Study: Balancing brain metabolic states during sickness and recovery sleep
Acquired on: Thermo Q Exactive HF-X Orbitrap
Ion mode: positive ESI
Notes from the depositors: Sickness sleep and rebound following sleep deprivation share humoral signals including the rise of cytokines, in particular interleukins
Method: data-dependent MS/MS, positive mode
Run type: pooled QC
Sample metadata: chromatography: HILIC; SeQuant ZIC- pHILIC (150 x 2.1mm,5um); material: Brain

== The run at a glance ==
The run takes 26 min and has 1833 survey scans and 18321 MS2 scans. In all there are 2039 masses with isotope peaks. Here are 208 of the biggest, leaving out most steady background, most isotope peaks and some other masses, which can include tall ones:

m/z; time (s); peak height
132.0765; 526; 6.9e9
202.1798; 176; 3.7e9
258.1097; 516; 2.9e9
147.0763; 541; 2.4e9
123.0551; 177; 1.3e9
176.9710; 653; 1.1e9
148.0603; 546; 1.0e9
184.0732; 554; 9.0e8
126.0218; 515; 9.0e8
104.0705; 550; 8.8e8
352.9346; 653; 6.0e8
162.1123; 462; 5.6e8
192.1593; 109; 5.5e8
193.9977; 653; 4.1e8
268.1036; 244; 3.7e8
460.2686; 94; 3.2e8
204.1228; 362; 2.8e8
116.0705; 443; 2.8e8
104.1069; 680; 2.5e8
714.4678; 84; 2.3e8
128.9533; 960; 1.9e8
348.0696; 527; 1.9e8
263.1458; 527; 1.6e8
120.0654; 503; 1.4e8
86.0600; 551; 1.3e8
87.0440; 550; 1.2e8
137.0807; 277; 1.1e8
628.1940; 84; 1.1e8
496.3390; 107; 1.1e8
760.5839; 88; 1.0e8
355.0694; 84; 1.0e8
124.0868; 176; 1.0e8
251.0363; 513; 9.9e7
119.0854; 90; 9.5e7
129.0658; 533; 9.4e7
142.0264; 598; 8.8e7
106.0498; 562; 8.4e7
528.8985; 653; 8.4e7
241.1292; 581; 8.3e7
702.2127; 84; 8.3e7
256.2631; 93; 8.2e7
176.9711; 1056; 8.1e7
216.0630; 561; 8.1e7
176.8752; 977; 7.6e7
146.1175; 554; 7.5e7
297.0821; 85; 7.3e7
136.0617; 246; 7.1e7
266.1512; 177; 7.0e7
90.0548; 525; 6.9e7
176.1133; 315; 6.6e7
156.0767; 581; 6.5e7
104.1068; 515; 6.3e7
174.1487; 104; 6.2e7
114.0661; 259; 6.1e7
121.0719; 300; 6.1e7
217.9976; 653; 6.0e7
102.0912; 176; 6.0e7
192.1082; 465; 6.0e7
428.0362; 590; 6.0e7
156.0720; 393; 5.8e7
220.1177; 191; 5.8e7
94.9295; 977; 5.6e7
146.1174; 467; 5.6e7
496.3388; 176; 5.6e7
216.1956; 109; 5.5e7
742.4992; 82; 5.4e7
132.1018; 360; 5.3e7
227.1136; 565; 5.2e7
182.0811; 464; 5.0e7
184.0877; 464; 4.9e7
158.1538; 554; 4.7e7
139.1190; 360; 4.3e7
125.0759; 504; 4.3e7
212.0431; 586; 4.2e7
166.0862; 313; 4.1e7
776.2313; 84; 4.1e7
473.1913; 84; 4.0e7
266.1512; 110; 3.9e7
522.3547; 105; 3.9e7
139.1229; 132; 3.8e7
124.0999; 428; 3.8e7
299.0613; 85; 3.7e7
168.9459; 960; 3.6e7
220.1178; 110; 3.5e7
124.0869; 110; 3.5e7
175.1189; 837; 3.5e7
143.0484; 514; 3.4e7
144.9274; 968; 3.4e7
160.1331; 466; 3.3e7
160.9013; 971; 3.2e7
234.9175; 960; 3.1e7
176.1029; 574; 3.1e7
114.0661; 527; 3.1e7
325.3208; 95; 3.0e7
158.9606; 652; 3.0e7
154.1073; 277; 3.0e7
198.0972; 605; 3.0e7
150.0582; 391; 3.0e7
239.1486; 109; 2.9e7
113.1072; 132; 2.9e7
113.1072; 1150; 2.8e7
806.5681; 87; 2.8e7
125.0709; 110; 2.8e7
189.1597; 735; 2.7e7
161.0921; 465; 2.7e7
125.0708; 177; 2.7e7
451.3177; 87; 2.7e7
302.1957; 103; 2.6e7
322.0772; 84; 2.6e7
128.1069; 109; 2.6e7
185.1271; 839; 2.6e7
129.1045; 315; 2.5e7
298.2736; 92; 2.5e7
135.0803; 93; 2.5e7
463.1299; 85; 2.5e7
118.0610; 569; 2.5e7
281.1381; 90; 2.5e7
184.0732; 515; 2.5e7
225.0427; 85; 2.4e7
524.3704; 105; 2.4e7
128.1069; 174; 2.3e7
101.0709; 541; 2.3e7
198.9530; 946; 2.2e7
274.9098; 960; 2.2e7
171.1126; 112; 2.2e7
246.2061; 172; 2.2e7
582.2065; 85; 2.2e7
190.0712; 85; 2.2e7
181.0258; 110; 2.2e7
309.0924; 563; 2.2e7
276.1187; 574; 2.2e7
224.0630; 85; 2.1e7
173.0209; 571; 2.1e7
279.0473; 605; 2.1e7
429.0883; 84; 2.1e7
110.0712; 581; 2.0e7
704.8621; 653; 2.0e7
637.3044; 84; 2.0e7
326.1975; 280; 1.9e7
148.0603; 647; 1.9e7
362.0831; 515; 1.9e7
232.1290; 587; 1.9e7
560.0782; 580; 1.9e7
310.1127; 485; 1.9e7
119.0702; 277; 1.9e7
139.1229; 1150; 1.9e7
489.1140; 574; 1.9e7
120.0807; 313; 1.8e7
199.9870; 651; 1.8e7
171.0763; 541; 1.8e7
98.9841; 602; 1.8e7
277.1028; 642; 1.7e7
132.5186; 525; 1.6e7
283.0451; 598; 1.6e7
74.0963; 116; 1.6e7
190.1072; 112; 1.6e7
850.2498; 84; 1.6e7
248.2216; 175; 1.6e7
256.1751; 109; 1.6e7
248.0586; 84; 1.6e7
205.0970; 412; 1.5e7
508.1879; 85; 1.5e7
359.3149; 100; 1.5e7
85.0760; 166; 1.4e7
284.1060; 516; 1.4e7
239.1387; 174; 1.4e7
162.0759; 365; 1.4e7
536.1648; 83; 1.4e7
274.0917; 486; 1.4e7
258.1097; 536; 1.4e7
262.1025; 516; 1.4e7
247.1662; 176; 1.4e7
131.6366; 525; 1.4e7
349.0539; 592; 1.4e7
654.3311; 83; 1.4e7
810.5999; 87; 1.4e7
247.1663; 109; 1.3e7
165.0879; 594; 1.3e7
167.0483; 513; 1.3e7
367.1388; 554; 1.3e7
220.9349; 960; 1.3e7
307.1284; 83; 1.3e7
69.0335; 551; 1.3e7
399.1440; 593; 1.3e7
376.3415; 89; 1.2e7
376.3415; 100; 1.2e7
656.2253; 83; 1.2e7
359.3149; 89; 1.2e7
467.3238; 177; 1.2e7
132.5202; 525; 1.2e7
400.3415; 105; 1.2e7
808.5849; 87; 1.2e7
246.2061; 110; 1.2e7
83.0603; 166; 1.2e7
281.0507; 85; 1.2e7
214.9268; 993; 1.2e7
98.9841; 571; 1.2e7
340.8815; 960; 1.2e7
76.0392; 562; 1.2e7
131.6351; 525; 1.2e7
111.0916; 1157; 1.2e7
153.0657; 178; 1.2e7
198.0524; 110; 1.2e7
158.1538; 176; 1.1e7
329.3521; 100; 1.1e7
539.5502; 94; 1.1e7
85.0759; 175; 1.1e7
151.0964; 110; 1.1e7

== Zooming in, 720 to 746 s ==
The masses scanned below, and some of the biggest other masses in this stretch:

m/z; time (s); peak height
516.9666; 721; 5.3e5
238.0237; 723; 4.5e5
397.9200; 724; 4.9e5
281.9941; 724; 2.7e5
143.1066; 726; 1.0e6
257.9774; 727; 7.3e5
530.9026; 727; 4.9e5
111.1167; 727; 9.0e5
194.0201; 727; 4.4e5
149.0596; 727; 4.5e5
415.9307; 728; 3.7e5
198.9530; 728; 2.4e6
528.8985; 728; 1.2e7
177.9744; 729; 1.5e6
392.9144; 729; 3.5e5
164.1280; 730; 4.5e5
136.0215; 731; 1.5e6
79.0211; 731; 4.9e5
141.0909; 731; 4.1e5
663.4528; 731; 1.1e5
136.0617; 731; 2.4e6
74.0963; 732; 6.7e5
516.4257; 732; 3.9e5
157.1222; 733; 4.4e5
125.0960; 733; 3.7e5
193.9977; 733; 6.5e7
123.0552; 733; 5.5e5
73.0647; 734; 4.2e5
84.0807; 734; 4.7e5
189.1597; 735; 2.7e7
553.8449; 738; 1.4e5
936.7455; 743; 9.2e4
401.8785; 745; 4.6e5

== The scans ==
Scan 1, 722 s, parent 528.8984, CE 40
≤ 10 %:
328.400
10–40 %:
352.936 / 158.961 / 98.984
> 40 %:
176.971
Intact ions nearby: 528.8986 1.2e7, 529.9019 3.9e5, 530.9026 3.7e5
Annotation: Likely inorganic or metal-containing ion. (p = 0.80)

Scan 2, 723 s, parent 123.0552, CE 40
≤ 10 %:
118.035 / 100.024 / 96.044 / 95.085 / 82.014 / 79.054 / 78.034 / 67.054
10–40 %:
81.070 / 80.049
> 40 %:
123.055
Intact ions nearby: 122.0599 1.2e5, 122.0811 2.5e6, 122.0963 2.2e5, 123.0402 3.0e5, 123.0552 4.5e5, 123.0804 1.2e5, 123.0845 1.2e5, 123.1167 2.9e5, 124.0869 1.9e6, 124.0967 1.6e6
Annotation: Tentatively Nicotinamide, NC(=O)c1cccnc1 (C6H6N2O, [M+H]+). The spectrum may be mixed.

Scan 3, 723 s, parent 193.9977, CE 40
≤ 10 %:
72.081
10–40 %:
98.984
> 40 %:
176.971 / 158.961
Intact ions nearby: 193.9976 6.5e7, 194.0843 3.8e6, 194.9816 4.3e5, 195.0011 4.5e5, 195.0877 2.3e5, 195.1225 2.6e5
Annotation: Likely Medronic acid, O=P(O)(O)CP(=O)(O)O (CH6O6P2, [M+NH4]+). (p = 0.80). Class: Organic phosphonic acids and derivatives.
Peak assignments: 158.961 CH5O5P2+ (H2O + NH3 lost); 176.971 CH7O6P2+ (NH3 lost)
Chance of each structure for CH6O6P2 [M+NH4]+: Medronic acid, O=P(O)(O)CP(=O)(O)O (80%); none of these (20%)

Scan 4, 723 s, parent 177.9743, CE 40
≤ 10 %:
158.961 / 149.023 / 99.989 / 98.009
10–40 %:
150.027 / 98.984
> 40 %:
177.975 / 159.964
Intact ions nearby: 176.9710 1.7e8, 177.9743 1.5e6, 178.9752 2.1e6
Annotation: Composition CH7O6P2+; not identified further. The selected precursor is its M+1 isotope peak.

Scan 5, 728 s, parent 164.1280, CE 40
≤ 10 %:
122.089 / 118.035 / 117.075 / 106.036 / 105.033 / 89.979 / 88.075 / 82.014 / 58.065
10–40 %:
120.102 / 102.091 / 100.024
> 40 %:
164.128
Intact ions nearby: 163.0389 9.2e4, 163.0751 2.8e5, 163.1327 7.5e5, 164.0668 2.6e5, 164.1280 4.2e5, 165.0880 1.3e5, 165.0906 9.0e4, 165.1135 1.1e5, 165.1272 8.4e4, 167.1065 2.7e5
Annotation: Ion formula probably C7H18NO3+. This spectrum alone may not be enough to confirm it.

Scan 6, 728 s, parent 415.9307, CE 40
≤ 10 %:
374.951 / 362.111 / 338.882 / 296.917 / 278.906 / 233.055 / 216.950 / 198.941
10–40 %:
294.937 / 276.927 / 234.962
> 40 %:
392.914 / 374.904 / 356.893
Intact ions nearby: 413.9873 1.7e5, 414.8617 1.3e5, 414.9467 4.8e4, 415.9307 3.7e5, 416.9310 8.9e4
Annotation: Likely inorganic or metal-containing ion. (p = 0.80)

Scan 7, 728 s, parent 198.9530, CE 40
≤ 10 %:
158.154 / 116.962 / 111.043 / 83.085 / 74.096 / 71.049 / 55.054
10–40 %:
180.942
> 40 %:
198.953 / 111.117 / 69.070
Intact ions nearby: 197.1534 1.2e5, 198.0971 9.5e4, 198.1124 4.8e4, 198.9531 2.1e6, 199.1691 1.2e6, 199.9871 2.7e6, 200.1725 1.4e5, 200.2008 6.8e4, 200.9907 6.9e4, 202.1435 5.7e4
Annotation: Composition CH6NaO6P2+; not identified further.

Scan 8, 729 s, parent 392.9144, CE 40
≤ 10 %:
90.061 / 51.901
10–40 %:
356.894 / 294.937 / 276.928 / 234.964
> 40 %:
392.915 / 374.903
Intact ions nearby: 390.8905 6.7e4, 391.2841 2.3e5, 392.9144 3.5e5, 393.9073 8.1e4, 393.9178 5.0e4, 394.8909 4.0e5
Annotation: Likely inorganic or metal-containing ion. (p = 0.80)

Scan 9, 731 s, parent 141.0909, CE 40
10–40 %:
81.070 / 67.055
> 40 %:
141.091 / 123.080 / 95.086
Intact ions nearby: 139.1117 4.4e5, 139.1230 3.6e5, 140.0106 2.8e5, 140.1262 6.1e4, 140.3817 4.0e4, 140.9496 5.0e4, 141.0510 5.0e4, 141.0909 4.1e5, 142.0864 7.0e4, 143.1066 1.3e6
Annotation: C8H13O2+; most likely C8H12O2 as [M+H]+. No structure assigned. (p = 0.89).
Peak assignments: 67.055 C5H7+ (C3H6O2 lost); 81.070 C6H9+ (C2H4O2 lost); 95.086 C7H11+ (CH2O2 lost); 123.080 C8H11O+ (H2O lost); 141.091 C8H13O2+ precursor

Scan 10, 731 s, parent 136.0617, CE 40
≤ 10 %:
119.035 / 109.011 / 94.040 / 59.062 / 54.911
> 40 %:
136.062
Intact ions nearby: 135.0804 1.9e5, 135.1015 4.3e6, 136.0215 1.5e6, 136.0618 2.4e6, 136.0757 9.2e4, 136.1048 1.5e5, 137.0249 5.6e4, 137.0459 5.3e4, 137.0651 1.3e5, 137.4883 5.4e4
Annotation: Composition C5H6N5+; not identified further. (p = 1.00). Class: Imidazopyrimidines.
Peak assignments: 94.040 C4H4N3+ (CH2N2 lost); 119.035 C5H3N4+ (NH3 lost); 136.062 C5H6N5+ precursor

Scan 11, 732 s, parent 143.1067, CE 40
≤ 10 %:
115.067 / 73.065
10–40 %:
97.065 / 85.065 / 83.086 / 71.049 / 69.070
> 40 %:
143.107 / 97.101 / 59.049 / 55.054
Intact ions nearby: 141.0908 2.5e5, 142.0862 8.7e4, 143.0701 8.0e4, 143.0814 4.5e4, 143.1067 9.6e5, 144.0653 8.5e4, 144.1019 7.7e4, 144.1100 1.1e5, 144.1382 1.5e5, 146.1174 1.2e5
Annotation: C8H15O2+; most likely C8H14O2 as [M+H]+. No structure assigned. (p = 0.75).
Peak assignments: 55.054 C4H7+ (C4H8O2 lost); 59.049 C3H7O+ (C5H8O lost); 69.070 C5H9+ (C3H6O2 lost); 71.049 C4H7O+ (C4H8O lost); 73.065 C4H9O+ (C4H6O lost); 83.086 C6H11+ (C2H4O2 lost); 85.065 C5H9O+ (C3H6O lost); 97.065 C6H9O+ (C2H6O lost); 97.101 C7H13+ (CH2O2 lost); 143.107 C8H15O2+ precursor

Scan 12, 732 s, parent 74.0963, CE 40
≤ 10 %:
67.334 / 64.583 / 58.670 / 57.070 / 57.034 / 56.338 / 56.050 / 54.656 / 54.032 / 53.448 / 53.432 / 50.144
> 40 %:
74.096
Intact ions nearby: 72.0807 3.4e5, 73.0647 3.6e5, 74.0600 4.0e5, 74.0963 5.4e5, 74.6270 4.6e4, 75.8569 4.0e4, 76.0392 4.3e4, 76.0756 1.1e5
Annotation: Composition C4H12N+; not identified further.

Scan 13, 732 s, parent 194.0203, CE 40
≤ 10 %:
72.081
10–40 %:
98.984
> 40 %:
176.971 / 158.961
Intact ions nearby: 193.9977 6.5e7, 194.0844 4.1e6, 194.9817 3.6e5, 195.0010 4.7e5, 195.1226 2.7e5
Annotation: Likely inorganic or metal-containing ion. (p = 0.80) The spectrum may be mixed.

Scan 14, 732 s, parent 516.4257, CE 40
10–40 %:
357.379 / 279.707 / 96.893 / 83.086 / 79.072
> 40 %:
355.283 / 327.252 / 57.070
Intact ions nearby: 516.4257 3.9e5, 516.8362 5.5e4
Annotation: C29H58NO6+; most likely C29H54O6 as [M+NH4]+. No structure assigned. (p = 0.93). Class: Glycerolipids.
Peak assignments: 57.070 C4H9+; 83.086 C6H11+; 327.252 C19H35O4+; 355.283 C21H39O4+

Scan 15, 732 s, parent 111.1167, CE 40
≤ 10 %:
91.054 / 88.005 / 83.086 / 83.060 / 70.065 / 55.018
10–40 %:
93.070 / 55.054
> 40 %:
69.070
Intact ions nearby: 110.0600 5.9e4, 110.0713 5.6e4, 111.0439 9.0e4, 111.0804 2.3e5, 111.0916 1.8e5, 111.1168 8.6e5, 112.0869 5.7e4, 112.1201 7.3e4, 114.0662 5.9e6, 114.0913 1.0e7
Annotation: Composition C8H15+; not identified further. (p = 1.00).
Peak assignments: 55.054 C4H7+ (C4H8 lost); 69.070 C5H9+ (C3H6 lost); 83.086 C6H11+ (C2H4 lost)

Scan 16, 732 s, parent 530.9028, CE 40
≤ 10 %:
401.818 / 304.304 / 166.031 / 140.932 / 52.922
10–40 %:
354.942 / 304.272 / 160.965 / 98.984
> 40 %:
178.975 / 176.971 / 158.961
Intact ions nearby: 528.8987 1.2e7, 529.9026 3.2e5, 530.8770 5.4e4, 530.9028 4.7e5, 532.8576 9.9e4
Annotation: Likely inorganic or metal-containing ion. (p = 0.80)

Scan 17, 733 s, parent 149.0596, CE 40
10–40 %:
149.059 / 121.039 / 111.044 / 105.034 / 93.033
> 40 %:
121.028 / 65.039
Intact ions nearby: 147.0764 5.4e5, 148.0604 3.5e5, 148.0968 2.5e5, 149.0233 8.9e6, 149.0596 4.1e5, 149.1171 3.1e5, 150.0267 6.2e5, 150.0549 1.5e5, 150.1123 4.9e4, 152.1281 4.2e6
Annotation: Composition C9H9O2+; not identified further. (p = 1.00).
Peak assignments: 65.039 C5H5+ (C4H4O2 lost); 93.033 C6H5O+ (C3H4O lost); 105.034 C7H5O+ (C2H4O lost); 111.044 C6H7O2+ (C3H2 lost); 121.028 C7H5O2+ (C2H4 lost); 149.059 C9H9O2+ precursor
Chance of each structure for C9H10O3 [M+H-H2O]+: Ethyl salicylate, CCOC(=O)c1ccccc1O (20%); 2-Ethoxybenzoic acid, CCOc1ccccc1C(=O)O (3%); none of these (77%)

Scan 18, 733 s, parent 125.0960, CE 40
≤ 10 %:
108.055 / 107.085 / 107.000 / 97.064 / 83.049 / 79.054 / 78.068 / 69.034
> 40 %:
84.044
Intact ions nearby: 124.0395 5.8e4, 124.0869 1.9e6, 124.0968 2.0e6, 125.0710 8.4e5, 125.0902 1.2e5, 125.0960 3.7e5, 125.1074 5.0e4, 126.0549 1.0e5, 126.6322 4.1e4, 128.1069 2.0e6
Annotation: Ion formula probably C8H13O+. The spectrum may be mixed.

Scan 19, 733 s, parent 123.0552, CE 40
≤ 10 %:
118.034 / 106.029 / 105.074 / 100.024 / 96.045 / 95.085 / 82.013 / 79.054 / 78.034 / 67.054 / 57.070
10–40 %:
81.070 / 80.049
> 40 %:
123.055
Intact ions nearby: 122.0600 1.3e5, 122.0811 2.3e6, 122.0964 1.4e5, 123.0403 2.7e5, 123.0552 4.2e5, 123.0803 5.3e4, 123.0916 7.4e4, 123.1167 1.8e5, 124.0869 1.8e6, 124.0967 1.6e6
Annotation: Tentatively Nicotinamide, NC(=O)c1cccnc1 (C6H6N2O, [M+H]+). The spectrum may be mixed.

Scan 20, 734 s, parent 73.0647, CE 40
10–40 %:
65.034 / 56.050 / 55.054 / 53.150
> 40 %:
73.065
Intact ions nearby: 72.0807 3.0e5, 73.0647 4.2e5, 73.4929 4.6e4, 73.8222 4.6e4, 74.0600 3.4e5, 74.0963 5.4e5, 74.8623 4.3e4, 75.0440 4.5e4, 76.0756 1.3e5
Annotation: C4H9O+; most likely C4H8O as [M+H]+. No structure assigned.

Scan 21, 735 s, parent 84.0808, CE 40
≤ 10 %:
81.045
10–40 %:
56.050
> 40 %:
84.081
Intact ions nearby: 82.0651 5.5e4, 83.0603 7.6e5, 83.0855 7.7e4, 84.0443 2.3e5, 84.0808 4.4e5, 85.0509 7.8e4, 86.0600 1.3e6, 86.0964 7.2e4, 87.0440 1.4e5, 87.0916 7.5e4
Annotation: Composition C5H10N+; not identified further. May be an in-source fragment. (p = 0.98).
Peak assignments: 56.050 C3H6N+ (C2H4 lost); 84.081 C5H10N+ precursor

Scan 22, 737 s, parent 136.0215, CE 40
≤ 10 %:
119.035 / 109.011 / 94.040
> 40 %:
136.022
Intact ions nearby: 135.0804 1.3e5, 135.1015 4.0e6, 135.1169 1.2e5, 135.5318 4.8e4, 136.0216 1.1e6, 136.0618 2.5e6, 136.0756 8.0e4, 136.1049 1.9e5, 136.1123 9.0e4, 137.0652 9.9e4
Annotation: Ion formula probably C7H6NS+. The spectrum may be mixed.

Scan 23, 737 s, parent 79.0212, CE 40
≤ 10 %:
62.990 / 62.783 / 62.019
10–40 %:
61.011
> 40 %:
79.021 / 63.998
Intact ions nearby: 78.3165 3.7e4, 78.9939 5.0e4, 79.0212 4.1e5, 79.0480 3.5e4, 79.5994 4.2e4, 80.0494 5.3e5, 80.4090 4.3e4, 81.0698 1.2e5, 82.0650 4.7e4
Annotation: Tentatively Dimethyl sulfoxide, C[S+](C)[O-] (C2H6OS, [M+H]+). (p = 0.65).
Peak assignments: 61.011 C2H5S+ (H2O lost); 62.990 CH3OS+ (CH4 lost); 79.021 C2H7OS+ precursor
Chance of each structure for C2H6OS [M+H]+: Dimethyl sulfoxide, C[S+](C)[O-] (65%); none of these (35%)

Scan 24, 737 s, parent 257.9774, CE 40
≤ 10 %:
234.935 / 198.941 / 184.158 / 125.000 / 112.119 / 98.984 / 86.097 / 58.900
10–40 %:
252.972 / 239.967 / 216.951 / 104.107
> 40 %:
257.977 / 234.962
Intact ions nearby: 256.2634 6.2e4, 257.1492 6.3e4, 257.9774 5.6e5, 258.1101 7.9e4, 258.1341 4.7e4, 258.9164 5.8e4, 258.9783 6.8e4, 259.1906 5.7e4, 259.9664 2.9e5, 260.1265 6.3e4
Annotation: Likely inorganic or metal-containing ion. (p = 0.80)

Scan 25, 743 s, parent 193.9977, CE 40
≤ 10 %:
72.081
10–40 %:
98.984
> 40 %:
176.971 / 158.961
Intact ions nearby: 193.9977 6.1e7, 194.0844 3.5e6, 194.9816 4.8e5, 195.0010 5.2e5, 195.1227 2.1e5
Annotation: Likely Medronic acid, O=P(O)(O)CP(=O)(O)O (CH6O6P2, [M+NH4]+). (p = 0.80). Class: Organic phosphonic acids and derivatives.
Peak assignments: 158.961 CH5O5P2+ (H2O + NH3 lost); 176.971 CH7O6P2+ (NH3 lost)
Chance of each structure for CH6O6P2 [M+NH4]+: Medronic acid, O=P(O)(O)CP(=O)(O)O (80%); none of these (20%)

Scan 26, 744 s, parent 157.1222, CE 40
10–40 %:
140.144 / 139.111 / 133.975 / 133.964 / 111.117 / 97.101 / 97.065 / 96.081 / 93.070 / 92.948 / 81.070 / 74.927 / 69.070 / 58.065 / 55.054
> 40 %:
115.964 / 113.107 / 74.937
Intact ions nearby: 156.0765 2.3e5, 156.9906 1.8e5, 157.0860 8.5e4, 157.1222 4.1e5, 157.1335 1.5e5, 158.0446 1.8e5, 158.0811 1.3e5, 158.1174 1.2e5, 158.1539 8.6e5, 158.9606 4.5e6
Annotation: C9H17O2+; most likely C9H16O2 as [M+H]+. No structure assigned. Some main peaks are unassigned, so the spectrum may be mixed. The spectrum may be mixed.

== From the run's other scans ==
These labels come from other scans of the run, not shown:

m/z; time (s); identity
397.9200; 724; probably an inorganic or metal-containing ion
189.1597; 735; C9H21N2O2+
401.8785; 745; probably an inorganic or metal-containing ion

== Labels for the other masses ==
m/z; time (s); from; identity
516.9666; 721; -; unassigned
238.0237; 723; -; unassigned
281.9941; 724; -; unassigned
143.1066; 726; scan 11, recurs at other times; probably C8H14O2 [M+H]+ (perhaps background, or a peak's tail)
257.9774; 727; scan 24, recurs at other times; probably an inorganic or metal-containing ion (perhaps background, or a peak's tail)
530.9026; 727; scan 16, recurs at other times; probably an inorganic or metal-containing ion (perhaps background, or a peak's tail)
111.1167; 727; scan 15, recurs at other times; C8H15+ (perhaps background, or a peak's tail)
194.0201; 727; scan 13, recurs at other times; probably an inorganic or metal-containing ion (perhaps background, or a peak's tail)
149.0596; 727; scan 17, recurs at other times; C9H9O2+ (perhaps background, or a peak's tail)
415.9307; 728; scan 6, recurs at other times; probably an inorganic or metal-containing ion (perhaps background, or a peak's tail)
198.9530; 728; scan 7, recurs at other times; probably CH6NaO6P2+ (perhaps background, or a peak's tail)
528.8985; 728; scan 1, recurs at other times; probably an inorganic or metal-containing ion (perhaps background, or a peak's tail)
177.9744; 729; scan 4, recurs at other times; perhaps an isotope peak of CH7O6P2+ (perhaps background, or a peak's tail)
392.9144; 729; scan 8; probably an inorganic or metal-containing ion
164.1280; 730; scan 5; tentatively C7H18NO3+
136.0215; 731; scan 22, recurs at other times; tentatively C7H6NS+ (the spectrum may be mixed) (perhaps background, or a peak's tail)
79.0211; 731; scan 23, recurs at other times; tentatively Dimethyl sulfoxide, C2H6OS [M+H]+, usually a lab contaminant (perhaps background, or a peak's tail)
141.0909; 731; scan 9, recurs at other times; probably C8H12O2 [M+H]+ (perhaps background, or a peak's tail)
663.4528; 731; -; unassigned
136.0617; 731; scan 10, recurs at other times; C5H6N5+ (perhaps background, or a peak's tail)
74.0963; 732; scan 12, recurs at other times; probably C4H12N+ (perhaps background, or a peak's tail)
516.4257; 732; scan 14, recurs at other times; probably C29H54O6 [M+NH4]+ (perhaps background, or a peak's tail)
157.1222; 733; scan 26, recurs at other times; probably C9H16O2 [M+H]+ (the spectrum may be mixed) (perhaps background, or a peak's tail)
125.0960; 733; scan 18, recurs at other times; tentatively C8H13O+ (the spectrum may be mixed) (perhaps background, or a peak's tail)
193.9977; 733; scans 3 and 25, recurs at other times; likely Medronic acid, CH6O6P2 [M+NH4]+ (perhaps background, or a peak's tail)
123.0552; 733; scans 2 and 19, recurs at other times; tentatively Nicotinamide, C6H6N2O [M+H]+ (the spectrum may be mixed) (perhaps background, or a peak's tail)
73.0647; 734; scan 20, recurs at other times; probably C4H8O [M+H]+ (perhaps background, or a peak's tail)
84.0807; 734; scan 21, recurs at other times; probably C5H10N+ (perhaps background, or a peak's tail)
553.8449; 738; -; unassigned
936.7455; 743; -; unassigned